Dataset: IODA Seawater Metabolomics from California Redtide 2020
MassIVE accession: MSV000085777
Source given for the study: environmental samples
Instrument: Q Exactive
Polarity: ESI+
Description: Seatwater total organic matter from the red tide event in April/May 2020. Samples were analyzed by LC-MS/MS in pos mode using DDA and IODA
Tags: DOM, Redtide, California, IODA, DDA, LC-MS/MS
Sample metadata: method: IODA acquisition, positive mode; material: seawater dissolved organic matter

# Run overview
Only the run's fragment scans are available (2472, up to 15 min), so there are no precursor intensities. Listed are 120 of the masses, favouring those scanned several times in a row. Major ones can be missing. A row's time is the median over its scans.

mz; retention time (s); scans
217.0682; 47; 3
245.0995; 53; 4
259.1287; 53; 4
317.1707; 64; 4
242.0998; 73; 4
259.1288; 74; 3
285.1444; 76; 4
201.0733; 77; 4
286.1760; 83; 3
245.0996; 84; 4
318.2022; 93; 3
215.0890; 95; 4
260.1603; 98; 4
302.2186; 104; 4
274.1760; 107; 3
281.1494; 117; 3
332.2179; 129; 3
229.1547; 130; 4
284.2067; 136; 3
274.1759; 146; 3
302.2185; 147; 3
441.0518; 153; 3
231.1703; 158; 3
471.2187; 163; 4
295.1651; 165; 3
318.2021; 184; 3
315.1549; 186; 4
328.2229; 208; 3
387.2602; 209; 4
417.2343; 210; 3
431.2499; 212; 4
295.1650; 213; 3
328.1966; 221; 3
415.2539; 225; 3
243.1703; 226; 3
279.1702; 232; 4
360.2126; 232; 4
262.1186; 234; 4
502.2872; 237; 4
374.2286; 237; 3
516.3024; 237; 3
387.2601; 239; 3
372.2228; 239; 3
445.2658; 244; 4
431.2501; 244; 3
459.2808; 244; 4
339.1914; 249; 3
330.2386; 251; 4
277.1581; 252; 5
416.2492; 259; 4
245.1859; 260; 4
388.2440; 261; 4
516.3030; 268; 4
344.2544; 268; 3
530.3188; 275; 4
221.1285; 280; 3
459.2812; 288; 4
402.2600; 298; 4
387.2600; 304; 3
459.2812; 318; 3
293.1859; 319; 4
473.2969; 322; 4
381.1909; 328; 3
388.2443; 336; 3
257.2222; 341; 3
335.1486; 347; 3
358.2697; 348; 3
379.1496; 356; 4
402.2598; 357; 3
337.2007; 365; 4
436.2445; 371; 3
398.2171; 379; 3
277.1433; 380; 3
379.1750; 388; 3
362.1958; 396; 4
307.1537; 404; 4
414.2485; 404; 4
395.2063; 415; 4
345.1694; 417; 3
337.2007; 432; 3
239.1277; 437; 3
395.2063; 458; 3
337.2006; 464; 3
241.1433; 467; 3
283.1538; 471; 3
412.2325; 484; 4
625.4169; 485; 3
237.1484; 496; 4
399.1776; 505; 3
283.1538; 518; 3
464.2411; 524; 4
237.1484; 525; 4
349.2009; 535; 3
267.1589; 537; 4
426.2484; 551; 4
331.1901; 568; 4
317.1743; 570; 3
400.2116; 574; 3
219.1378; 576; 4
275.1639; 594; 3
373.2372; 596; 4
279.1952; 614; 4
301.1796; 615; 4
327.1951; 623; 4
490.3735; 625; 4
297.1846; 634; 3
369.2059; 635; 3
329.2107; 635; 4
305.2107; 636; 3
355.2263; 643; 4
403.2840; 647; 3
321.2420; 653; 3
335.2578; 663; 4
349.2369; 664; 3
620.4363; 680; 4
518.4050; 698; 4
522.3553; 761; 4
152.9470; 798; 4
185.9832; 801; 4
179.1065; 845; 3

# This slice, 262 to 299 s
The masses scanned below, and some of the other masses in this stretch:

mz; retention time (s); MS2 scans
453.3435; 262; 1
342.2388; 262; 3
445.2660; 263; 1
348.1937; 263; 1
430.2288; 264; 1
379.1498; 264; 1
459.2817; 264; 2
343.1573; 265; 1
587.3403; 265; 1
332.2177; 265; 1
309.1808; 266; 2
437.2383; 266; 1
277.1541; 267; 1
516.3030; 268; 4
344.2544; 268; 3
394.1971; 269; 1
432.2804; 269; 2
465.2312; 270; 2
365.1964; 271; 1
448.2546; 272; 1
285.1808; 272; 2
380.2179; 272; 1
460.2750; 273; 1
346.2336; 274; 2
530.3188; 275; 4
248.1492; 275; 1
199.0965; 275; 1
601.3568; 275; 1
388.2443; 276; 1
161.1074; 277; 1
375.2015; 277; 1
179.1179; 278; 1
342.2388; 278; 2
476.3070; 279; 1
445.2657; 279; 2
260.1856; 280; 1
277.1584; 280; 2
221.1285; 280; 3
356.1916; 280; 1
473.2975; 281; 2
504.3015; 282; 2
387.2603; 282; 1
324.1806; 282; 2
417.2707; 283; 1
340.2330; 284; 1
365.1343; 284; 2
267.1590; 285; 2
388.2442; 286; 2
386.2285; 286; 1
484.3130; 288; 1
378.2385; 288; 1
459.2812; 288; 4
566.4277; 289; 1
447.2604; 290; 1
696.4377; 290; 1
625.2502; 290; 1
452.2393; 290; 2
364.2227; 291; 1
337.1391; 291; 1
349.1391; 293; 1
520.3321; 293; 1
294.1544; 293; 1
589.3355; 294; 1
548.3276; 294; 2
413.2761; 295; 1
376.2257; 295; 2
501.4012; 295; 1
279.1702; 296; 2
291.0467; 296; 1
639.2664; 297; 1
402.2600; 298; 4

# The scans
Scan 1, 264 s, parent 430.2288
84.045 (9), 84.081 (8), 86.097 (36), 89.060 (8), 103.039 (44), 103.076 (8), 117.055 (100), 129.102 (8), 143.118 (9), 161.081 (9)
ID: By mass alone: 161.081 C7H13O4+, 143.118 C7H15N2O+, 129.102 C6H13N2O+, 117.055 C5H9O3+, 103.076 C5H11O2+, 103.039 C4H7O3+, 89.060 C4H9O2+.

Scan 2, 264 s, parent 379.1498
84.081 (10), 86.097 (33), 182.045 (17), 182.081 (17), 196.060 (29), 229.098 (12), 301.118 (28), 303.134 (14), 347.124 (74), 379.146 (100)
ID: Tentative formulas, best first: C18H23N2O7+ 0.69. If right, neutral C18H22N2O7, [M+H]+. Assuming C18H23N2O7+: assigned product ions: 347.124 C17H19N2O6+, 303.134 C16H19N2O4+, 301.118 C16H17N2O4+, 229.098 C13H13N2O2+, 196.060 C9H10NO4+, 182.081 C9H12NO3+, 182.045 C8H8NO4+, 86.097 C5H12N+, 84.081 C5H10N+. Losses from the precursor: CH4O to 347.124.

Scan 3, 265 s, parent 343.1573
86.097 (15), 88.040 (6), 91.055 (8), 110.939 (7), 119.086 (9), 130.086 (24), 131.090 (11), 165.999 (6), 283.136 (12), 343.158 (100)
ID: Losses from the precursor: C2H4O2 to 283.136. By mass alone: 130.086 C6H12NO2+, 119.086 C9H11+, 91.055 C7H7+, 88.040 C3H6NO2+. Commonly read as 91.055 (benzyl or tropylium), though other structures fit.

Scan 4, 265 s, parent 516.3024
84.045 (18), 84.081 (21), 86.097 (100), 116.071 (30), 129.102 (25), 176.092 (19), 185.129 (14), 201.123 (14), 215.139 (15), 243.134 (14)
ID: Tentative composition C23H42N5O8+. A better scan would help confirm this.
Peak assignments:
- 84.045 C4H6NO+
- 84.081 C5H10N+
- 86.097 C5H12N+
- 116.071 C5H10NO2+
- 129.102 C6H13N2O+
- 176.092 C7H14NO4+
- 185.129 C9H17N2O2+
- 201.123 C9H17N2O3+
- 215.139 C10H19N2O3+
- 243.134 C11H19N2O4+

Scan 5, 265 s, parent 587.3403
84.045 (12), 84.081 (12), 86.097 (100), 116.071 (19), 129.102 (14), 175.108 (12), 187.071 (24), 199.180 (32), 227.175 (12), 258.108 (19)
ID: By mass alone: 129.102 C6H13N2O+, 116.071 C5H10NO2+, 86.097 C5H12N+. Commonly read as 86.097 (leucine or isoleucine immonium), though other structures fit.

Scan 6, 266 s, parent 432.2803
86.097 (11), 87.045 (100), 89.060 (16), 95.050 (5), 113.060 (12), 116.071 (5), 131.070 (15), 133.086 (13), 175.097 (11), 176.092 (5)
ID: Likely Nonaethylene glycol, OCCOCCOCCOCCOCCOCCOCCOCCOCCO (C18H38O10, [M+NH4]+). Likely class: Organooxygen compounds.
Peak assignments:
- 87.045 C4H7O2+
- 89.060 C4H9O2+
- 95.050 C6H7O+
- 113.060 C6H9O2+
- 131.070 C6H11O3+
- 175.097 C8H15O4+
- 176.092 C7H14NO4+
Structure candidates for C18H38O10 [M+NH4]+, most likely first:
- Nonaethylene glycol, OCCOCCOCCOCCOCCOCCOCCOCCOCCO (0.78)
- none of these (0.22)

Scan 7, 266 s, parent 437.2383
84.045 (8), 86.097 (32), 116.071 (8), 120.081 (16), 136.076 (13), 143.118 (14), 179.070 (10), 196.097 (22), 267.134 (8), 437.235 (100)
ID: By mass alone: 143.118 C7H15N2O+, 136.076 C8H10NO+, 120.081 C8H10N+, 116.071 C5H10NO2+. Commonly read as 136.076 (tyrosine immonium), 120.081 (phenylalanine immonium), though other structures fit.

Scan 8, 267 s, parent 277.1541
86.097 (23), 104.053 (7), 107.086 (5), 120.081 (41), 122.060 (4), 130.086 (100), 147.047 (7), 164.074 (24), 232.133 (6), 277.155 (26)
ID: Likely formula C15H20N2O3 ([M+H]+, ion C15H21N2O3+).
Peak assignments:
- 86.097 C5H12N+
- 107.086 C8H11+
- 120.081 C8H10N+
- 122.060 C7H8NO+
- 130.086 C6H12NO2+
- 232.133 C14H18NO2+ (CH3NO lost)
- 277.155 C15H21N2O3+ (precursor)

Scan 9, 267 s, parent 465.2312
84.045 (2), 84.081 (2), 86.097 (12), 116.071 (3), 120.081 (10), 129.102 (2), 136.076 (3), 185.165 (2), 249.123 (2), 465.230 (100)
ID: By mass alone: 136.076 C8H10NO+, 129.102 C6H13N2O+, 120.081 C8H10N+, 116.071 C5H10NO2+. Commonly read as 136.076 (tyrosine immonium), 120.081 (phenylalanine immonium), though other structures fit.

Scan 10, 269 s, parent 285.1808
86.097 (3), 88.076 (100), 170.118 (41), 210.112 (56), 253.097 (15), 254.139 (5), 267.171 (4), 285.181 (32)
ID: Tentative composition C14H25N2O4+.
Peak assignments:
- 88.076 C4H10NO+
- 170.118 C9H16NO2+
- 210.112 C11H16NO3+ (C3H9NO lost)
- 254.139 C13H20NO4+ (CH5N lost)
- 285.181 C14H25N2O4+ (precursor)

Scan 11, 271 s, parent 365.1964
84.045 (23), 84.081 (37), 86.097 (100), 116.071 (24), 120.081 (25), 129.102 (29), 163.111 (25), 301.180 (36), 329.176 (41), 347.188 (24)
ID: Losses from the precursor: 2 H2O to 329.176, CH2O2 + H2O to 301.180. By mass alone: 163.111 C11H15O+, 129.102 C6H13N2O+, 120.081 C8H10N+, 116.071 C5H10NO2+. Commonly read as 120.081 (phenylalanine immonium), though other structures fit.

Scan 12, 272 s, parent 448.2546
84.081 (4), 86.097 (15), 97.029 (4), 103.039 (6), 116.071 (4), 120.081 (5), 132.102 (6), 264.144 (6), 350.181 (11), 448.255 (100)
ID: Tentative composition C22H34N5O5+. Another ion of the same compound would help confirm this.
Peak assignments:
- 84.081 C5H10N+
- 86.097 C5H12N+
- 97.029 C5H5O2+
- 103.039 C4H7O3+
- 116.071 C5H10NO2+
- 120.081 C8H10N+
- 132.102 C6H14NO2+
- 448.255 C22H34N5O5+ (precursor)

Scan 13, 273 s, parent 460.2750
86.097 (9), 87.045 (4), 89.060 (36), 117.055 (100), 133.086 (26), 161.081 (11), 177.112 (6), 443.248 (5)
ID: Likely COC(=O)COCCOCCOCCOCCOCCOCCOCCOCCO (C19H38O11, [M+NH4]+).
Peak assignments:
- 89.060 C4H9O2+
- 117.055 C5H9O3+
- 161.081 C7H13O4+
- 177.112 C8H17O4+
- 443.248 C19H39O11+ (NH3 lost)
Structure candidates for C19H38O11 [M+NH4]+, most likely first:
- COC(=O)COCCOCCOCCOCCOCCOCCOCCOCCO (0.73)
- O=C(O)CCOCCOCCOCCOCCOCCOCCOCCOCCO (0.05)
- none of these (0.22)

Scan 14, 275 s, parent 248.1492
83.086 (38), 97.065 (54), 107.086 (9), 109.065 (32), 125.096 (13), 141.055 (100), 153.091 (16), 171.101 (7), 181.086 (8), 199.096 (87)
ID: Likely formula C11H18O5 ([M+NH4]+, ion C11H22NO5+).
Peak assignments:
- 83.086 C6H11+
- 97.065 C6H9O+
- 107.086 C8H11+
- 109.065 C7H9O+
- 125.096 C8H13O+
- 153.091 C9H13O2+
- 171.101 C9H15O3+ (C2H7NO2 lost)
- 181.086 C10H13O3+
- 199.096 C10H15O4+

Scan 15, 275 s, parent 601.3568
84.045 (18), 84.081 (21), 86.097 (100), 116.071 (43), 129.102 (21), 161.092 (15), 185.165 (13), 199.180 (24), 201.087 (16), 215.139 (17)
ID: By mass alone: 161.092 C6H13N2O3+, 129.102 C6H13N2O+, 116.071 C5H10NO2+.

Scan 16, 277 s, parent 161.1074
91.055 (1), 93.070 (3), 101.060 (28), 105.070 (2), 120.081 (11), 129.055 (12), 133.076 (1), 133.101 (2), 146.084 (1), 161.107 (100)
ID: Tentative composition C10H13N2+.

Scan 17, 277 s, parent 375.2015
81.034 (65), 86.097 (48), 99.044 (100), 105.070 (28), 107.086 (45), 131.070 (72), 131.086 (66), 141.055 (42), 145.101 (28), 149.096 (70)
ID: By mass alone: 141.055 C7H9O3+, 131.070 C6H11O3+, 107.086 C8H11+, 105.070 C8H9+, 99.044 C5H7O2+.

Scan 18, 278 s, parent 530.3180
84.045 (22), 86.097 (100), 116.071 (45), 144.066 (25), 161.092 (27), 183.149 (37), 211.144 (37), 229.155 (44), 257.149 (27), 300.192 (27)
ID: Likely formula C24H43N5O8 ([M+H]+, ion C24H44N5O8+). A better scan would help confirm this.
Peak assignments:
- 84.045 C4H6NO+
- 86.097 C5H12N+
- 116.071 C5H10NO2+
- 144.066 C6H10NO3+
- 161.092 C6H13N2O3+
- 183.149 C10H19N2O+
- 211.144 C11H19N2O2+
- 229.155 C11H21N2O3+
- 257.149 C12H21N2O4+
- 300.192 C14H26N3O4+

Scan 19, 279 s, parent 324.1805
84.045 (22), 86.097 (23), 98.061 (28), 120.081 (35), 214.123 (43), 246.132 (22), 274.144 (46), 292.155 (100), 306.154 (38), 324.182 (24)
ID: Tentative composition C17H26NO5+.
Peak assignments:
- 84.045 C4H6NO+
- 86.097 C5H12N+
- 98.061 C5H8NO+
- 120.081 C8H10N+
- 214.123 C14H16NO+
- 274.144 C16H20NO3+
- 292.155 C16H22NO4+ (CH4O lost)
- 324.182 C17H26NO5+ (precursor)

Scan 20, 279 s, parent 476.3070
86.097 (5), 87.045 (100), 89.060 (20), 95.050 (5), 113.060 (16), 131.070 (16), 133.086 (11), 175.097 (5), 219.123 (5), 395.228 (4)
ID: Likely decaethylene glycol, OCCOCCOCCOCCOCCOCCOCCOCCOCCOCCO (C20H42O11, [M+NH4]+).
Peak assignments:
- 87.045 C4H7O2+
- 89.060 C4H9O2+
- 95.050 C6H7O+
- 113.060 C6H9O2+
- 131.070 C6H11O3+
- 175.097 C8H15O4+
- 219.123 C10H19O5+
Structure candidates for C20H42O11 [M+NH4]+, most likely first:
- decaethylene glycol, OCCOCCOCCOCCOCCOCCOCCOCCOCCOCCO (0.73)
- COC(COCCOCCOCCOCCOCCOCCOCCOCCO)OC (0.03)
- none of these (0.24)

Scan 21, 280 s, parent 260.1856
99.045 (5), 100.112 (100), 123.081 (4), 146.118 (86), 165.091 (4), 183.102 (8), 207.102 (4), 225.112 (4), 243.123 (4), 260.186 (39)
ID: Tentative composition C13H26NO4+. Likely class: Carboxylic acids and derivatives.
Peak assignments:
- 99.045 C5H7O2+
- 100.112 C6H14N+
- 146.118 C7H16NO2+
- 183.102 C10H15O3+
- 260.186 C13H26NO4+ (precursor)

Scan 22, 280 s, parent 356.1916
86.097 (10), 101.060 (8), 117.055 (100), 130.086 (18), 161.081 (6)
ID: Tentative composition C14H30NO9+.
Peak assignments:
- 101.060 C5H9O2+
- 117.055 C5H9O3+
- 161.081 C7H13O4+
Structure candidates for C14H26O9 [M+NH4]+, most likely first:
- COC(=O)COCCOCCOCCOCCOCC(=O)OC (0.31)
- O=C(O)CCOCCOCCOCCOCCOCCC(=O)O (0.20)
- none of these (0.49)

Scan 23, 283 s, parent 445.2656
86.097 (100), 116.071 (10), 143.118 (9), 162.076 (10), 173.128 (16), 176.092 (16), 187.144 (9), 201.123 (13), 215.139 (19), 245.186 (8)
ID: Tentative composition C20H37N4O7+.
Peak assignments:
- 86.097 C5H12N+
- 116.071 C5H10NO2+
- 143.118 C7H15N2O+
- 162.076 C6H12NO4+
- 173.128 C8H17N2O2+
- 176.092 C7H14NO4+
- 187.144 C9H19N2O2+
- 201.123 C9H17N2O3+
- 215.139 C10H19N2O3+
- 245.186 C12H25N2O3+

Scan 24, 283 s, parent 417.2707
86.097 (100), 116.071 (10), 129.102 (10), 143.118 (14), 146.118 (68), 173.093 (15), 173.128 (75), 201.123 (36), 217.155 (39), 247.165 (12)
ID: Likely formula C19H36N4O6 ([M+H]+, ion C19H37N4O6+). A better scan would help confirm this.
Peak assignments:
- 86.097 C5H12N+
- 116.071 C5H10NO2+
- 129.102 C6H13N2O+
- 143.118 C7H15N2O+
- 146.118 C7H16NO2+
- 173.093 C7H13N2O3+
- 173.128 C8H17N2O2+
- 201.123 C9H17N2O3+
- 217.155 C10H21N2O3+
- 247.165 C11H23N2O4+

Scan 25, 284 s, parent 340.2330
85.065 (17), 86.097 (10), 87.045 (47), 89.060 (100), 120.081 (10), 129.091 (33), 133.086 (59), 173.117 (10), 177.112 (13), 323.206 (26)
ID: Tentatively C=CCOCCOCCOCCOCCOCCOCCO or a related isomer (C15H30O7, [M+NH4]+).
Peak assignments:
- 85.065 C5H9O+
- 87.045 C4H7O2+
- 89.060 C4H9O2+
- 129.091 C7H13O2+
- 173.117 C9H17O3+
- 177.112 C8H17O4+
- 323.206 C15H31O7+ (NH3 lost)
Structure candidates for C15H30O7 [M+NH4]+, most likely first:
- C=CCOCCOCCOCCOCCOCCOCCO (0.43)
- C=C(C)OCCOCCOCCOCCOCCOCCO (0.04)
- none of these (0.53)

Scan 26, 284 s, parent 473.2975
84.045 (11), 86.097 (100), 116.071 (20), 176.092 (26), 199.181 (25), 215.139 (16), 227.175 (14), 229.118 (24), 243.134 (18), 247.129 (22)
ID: Likely formula C22H40N4O7 ([M+H]+, ion C22H41N4O7+).
Peak assignments:
- 84.045 C4H6NO+
- 86.097 C5H12N+
- 116.071 C5H10NO2+
- 176.092 C7H14NO4+
- 199.181 C11H23N2O+
- 215.139 C10H19N2O3+
- 227.175 C12H23N2O2+
- 229.118 C10H17N2O4+
- 243.134 C11H19N2O4+
- 247.129 C10H19N2O5+

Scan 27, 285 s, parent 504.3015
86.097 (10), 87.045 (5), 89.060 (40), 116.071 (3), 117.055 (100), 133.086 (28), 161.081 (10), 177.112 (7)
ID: Likely COC(=O)COCCOCCOCCOCCOCCOCCOCCOCCOCCO (C21H42O12, [M+NH4]+). Likely class: Carboxylic acids and derivatives.
Peak assignments:
- 87.045 C4H7O2+
- 89.060 C4H9O2+
- 117.055 C5H9O3+
- 161.081 C7H13O4+
- 177.112 C8H17O4+
Structure candidates for C21H42O12 [M+NH4]+, most likely first:
- COC(=O)COCCOCCOCCOCCOCCOCCOCCOCCOCCO (0.77)
- none of these (0.23)

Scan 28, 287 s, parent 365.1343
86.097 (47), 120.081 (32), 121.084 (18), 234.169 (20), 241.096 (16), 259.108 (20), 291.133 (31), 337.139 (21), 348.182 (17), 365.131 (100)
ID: Losses from the precursor: CO to 337.139, C2H2O3 to 291.133. By mass alone: 120.081 C8H10N+. Commonly read as 120.081 (phenylalanine immonium), though other structures fit.

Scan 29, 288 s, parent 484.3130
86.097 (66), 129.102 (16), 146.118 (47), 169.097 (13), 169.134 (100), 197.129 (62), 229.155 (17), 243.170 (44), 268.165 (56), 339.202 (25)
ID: Likely formula C23H41N5O6 ([M+H]+, ion C23H42N5O6+).
Peak assignments:
- 86.097 C5H12N+
- 129.102 C6H13N2O+
- 146.118 C7H16NO2+
- 169.097 C8H13N2O2+
- 169.134 C9H17N2O+
- 197.129 C10H17N2O2+
- 229.155 C11H21N2O3+
- 243.170 C12H23N2O3+
- 268.165 C13H22N3O3+
- 339.202 C16H27N4O4+

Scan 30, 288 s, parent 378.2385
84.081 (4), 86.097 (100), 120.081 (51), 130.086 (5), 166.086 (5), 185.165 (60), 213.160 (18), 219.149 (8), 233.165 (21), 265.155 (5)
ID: Tentatively Ile-Val-Phe, CCC(C)C(N)C(=O)NC(C(=O)NC(Cc1ccccc1)C(=O)O)C(C)C or a related isomer (C20H31N3O4, [M+H]+).
Peak assignments:
- 84.081 C5H10N+
- 86.097 C5H12N+
- 120.081 C8H10N+
- 130.086 C6H12NO2+
- 166.086 C9H12NO2+
- 185.165 C10H21N2O+
- 213.160 C11H21N2O2+
- 219.149 C13H19N2O+
- 233.165 C14H21N2O+
- 265.155 C14H21N2O3+
Structure candidates for C20H31N3O4 [M+H]+, most likely first:
- Ile-Val-Phe, CCC(C)C(N)C(=O)NC(C(=O)NC(Cc1ccccc1)C(=O)O)C(C)C (0.13)
- Leu-Val-Phe, CC(C)CC(N)C(=O)NC(C(=O)NC(Cc1ccccc1)C(=O)O)C(C)C (0.10)
- Val-Leu-Phe, CC(C)CC(NC(=O)C(N)C(C)C)C(=O)NC(Cc1ccccc1)C(=O)O (0.07)
- Val-Ile-Phe, CCC(C)C(NC(=O)C(N)C(C)C)C(=O)NC(Cc1ccccc1)C(=O)O (0.06)
- none of these (0.64)

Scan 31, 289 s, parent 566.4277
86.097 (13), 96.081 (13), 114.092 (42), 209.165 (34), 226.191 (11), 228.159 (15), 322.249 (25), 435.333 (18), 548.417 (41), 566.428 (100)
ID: [M+H]+ of C30H55N5O5; best candidate, uncertain: O=C1CCCCCNC(=O)CCCCCNC(=O)CCCCCNC(=O)CCCCCNC(=O)CCCCCN1.
Peak assignments:
- 86.097 C5H12N+
- 96.081 C6H10N+
- 114.092 C6H12NO+
- 209.165 C12H21N2O+
- 226.191 C12H24N3O+
- 228.159 C12H22NO3+
- 322.249 C18H32N3O2+
- 435.333 C24H43N4O3+
- 548.417 C30H54N5O4+ (H2O lost)
- 566.428 C30H56N5O5+ (precursor)
Structure candidates for C30H55N5O5 [M+H]+, most likely first:
- O=C1CCCCCNC(=O)CCCCCNC(=O)CCCCCNC(=O)CCCCCNC(=O)CCCCCN1 (0.57)
- none of these (0.43)

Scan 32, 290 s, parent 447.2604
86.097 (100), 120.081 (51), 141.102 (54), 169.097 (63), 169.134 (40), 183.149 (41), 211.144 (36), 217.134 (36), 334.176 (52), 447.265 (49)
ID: Likely formula C23H34N4O5 ([M+H]+, ion C23H35N4O5+).
Peak assignments:
- 86.097 C5H12N+
- 120.081 C8H10N+
- 141.102 C7H13N2O+
- 169.097 C8H13N2O2+
- 169.134 C9H17N2O+
- 183.149 C10H19N2O+
- 211.144 C11H19N2O2+
- 217.134 C13H17N2O+
- 334.176 C17H24N3O4+
- 447.265 C23H35N4O5+ (precursor)
Structure candidates for C23H34N4O5 [M+H]+, most likely first:
- CC(C)CC(N)C(=O)N1CCCC1C(=O)NC(C)C(=O)NC(Cc1ccccc1)C(=O)O (in silico) (0.08)
- CCC(C)C(N)C(=O)N1CCCC1C(=O)NC(C)C(=O)NC(Cc1ccccc1)C(=O)O (in silico) (0.04)
- none of these (0.88)

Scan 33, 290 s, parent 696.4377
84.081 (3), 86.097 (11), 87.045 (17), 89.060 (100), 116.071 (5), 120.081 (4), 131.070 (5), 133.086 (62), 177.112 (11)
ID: Likely HO-PEG15-OH, OCCOCCOCCOCCOCCOCCOCCOCCOCCOCCOCCOCCOCCOCCOCCO (C30H62O16, [M+NH4]+).
Peak assignments:
- 87.045 C4H7O2+
- 89.060 C4H9O2+
- 131.070 C6H11O3+
- 177.112 C8H17O4+
Structure candidates for C30H62O16 [M+NH4]+, most likely first:
- HO-PEG15-OH, OCCOCCOCCOCCOCCOCCOCCOCCOCCOCCOCCOCCOCCOCCOCCO (0.87)
- none of these (0.13)

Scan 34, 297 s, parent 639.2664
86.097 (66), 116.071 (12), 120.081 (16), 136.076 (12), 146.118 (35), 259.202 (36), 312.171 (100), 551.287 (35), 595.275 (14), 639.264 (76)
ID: By mass alone: 146.118 C7H16NO2+, 136.076 C8H10NO+, 120.081 C8H10N+, 116.071 C5H10NO2+. Commonly read as 120.081 (phenylalanine immonium), though other structures fit.

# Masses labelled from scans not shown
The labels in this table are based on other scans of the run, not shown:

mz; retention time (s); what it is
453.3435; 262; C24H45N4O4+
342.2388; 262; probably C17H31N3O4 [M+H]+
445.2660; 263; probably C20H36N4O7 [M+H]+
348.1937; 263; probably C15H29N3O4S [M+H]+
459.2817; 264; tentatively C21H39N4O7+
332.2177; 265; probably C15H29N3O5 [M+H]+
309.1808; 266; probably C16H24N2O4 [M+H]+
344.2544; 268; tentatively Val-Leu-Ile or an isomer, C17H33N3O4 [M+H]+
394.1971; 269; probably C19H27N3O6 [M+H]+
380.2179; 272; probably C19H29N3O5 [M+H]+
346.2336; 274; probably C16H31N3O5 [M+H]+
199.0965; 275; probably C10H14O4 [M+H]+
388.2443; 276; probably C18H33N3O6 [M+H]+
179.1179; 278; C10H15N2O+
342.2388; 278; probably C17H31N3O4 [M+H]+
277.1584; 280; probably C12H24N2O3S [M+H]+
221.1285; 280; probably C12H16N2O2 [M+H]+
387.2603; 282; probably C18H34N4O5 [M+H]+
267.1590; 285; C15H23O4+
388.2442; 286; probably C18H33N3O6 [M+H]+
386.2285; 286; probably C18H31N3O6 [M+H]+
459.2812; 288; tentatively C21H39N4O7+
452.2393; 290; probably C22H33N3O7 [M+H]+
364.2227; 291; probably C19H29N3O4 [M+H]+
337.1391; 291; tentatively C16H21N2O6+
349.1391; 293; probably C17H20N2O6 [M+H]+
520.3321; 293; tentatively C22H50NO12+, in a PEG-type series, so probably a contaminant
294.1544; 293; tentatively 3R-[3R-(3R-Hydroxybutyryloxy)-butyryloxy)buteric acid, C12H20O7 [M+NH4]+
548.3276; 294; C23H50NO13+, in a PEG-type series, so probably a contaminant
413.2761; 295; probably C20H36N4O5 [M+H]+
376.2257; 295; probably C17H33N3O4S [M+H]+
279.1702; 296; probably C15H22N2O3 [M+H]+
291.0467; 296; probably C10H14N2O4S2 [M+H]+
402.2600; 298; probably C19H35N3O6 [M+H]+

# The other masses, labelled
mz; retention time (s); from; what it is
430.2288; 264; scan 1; unassigned
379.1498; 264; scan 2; unassigned
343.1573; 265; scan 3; unassigned
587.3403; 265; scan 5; unassigned
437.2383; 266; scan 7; unassigned
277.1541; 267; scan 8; probably C15H20N2O3 [M+H]+
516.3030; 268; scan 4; tentatively C23H42N5O8+
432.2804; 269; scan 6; likely Nonaethylene glycol, C18H38O10 [M+NH4]+, usually a lab contaminant
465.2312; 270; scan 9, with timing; probably [M+Na]+ of the molecule that gives 460.2750 (likely COC(=O)COCCOCCOCCOCCOCCOCCOCCOCCO), usually a lab contaminant
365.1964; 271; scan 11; unassigned
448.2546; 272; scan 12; tentatively C22H34N5O5+
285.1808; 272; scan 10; tentatively C14H25N2O4+
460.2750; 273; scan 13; likely COC(=O)COCCOCCOCCOCCOCCOCCOCCOCCO, C19H38O11 [M+NH4]+, usually a lab contaminant
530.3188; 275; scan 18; probably C24H43N5O8 [M+H]+
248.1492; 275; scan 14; probably C11H18O5 [M+NH4]+
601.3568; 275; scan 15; unassigned
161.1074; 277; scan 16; tentatively C10H13N2+
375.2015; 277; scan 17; unassigned
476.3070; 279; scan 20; likely decaethylene glycol, C20H42O11 [M+NH4]+, usually a lab contaminant
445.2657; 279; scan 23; tentatively C20H37N4O7+
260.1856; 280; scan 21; tentatively C13H26NO4+
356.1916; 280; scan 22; tentatively C14H30NO9+
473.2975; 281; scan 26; probably C22H40N4O7 [M+H]+
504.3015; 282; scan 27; likely COC(=O)COCCOCCOCCOCCOCCOCCOCCOCCOCCO, C21H42O12 [M+NH4]+, usually a lab contaminant
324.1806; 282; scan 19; tentatively C17H26NO5+
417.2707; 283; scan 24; probably C19H36N4O6 [M+H]+
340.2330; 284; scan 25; tentatively C=CCOCCOCCOCCOCCOCCOCCO or an isomer, C15H30O7 [M+NH4]+, usually a lab contaminant
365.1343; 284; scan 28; unassigned
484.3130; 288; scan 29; probably C23H41N5O6 [M+H]+
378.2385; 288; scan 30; tentatively Ile-Val-Phe or an isomer, C20H31N3O4 [M+H]+
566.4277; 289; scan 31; tentatively O=C1CCCCCNC(=O)CCCCCNC(=O)CCCCCNC(=O)CCCCCNC(=O)CCCCCN1, C30H55N5O5 [M+H]+, usually a lab contaminant
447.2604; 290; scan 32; probably C23H34N4O5 [M+H]+
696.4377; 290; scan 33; likely HO-PEG15-OH, C30H62O16 [M+NH4]+, usually a lab contaminant
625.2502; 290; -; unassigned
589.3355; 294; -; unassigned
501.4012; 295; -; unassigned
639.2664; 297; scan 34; unassigned

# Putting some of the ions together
- At 273 s, 2 masses probably come from one molecule, likely COC(=O)COCCOCCOCCOCCOCCOCCOCCOCCO (C19H38O11), usually a lab contaminant: 460.2750 [M+NH4]+ and 465.2312 [M+Na]+.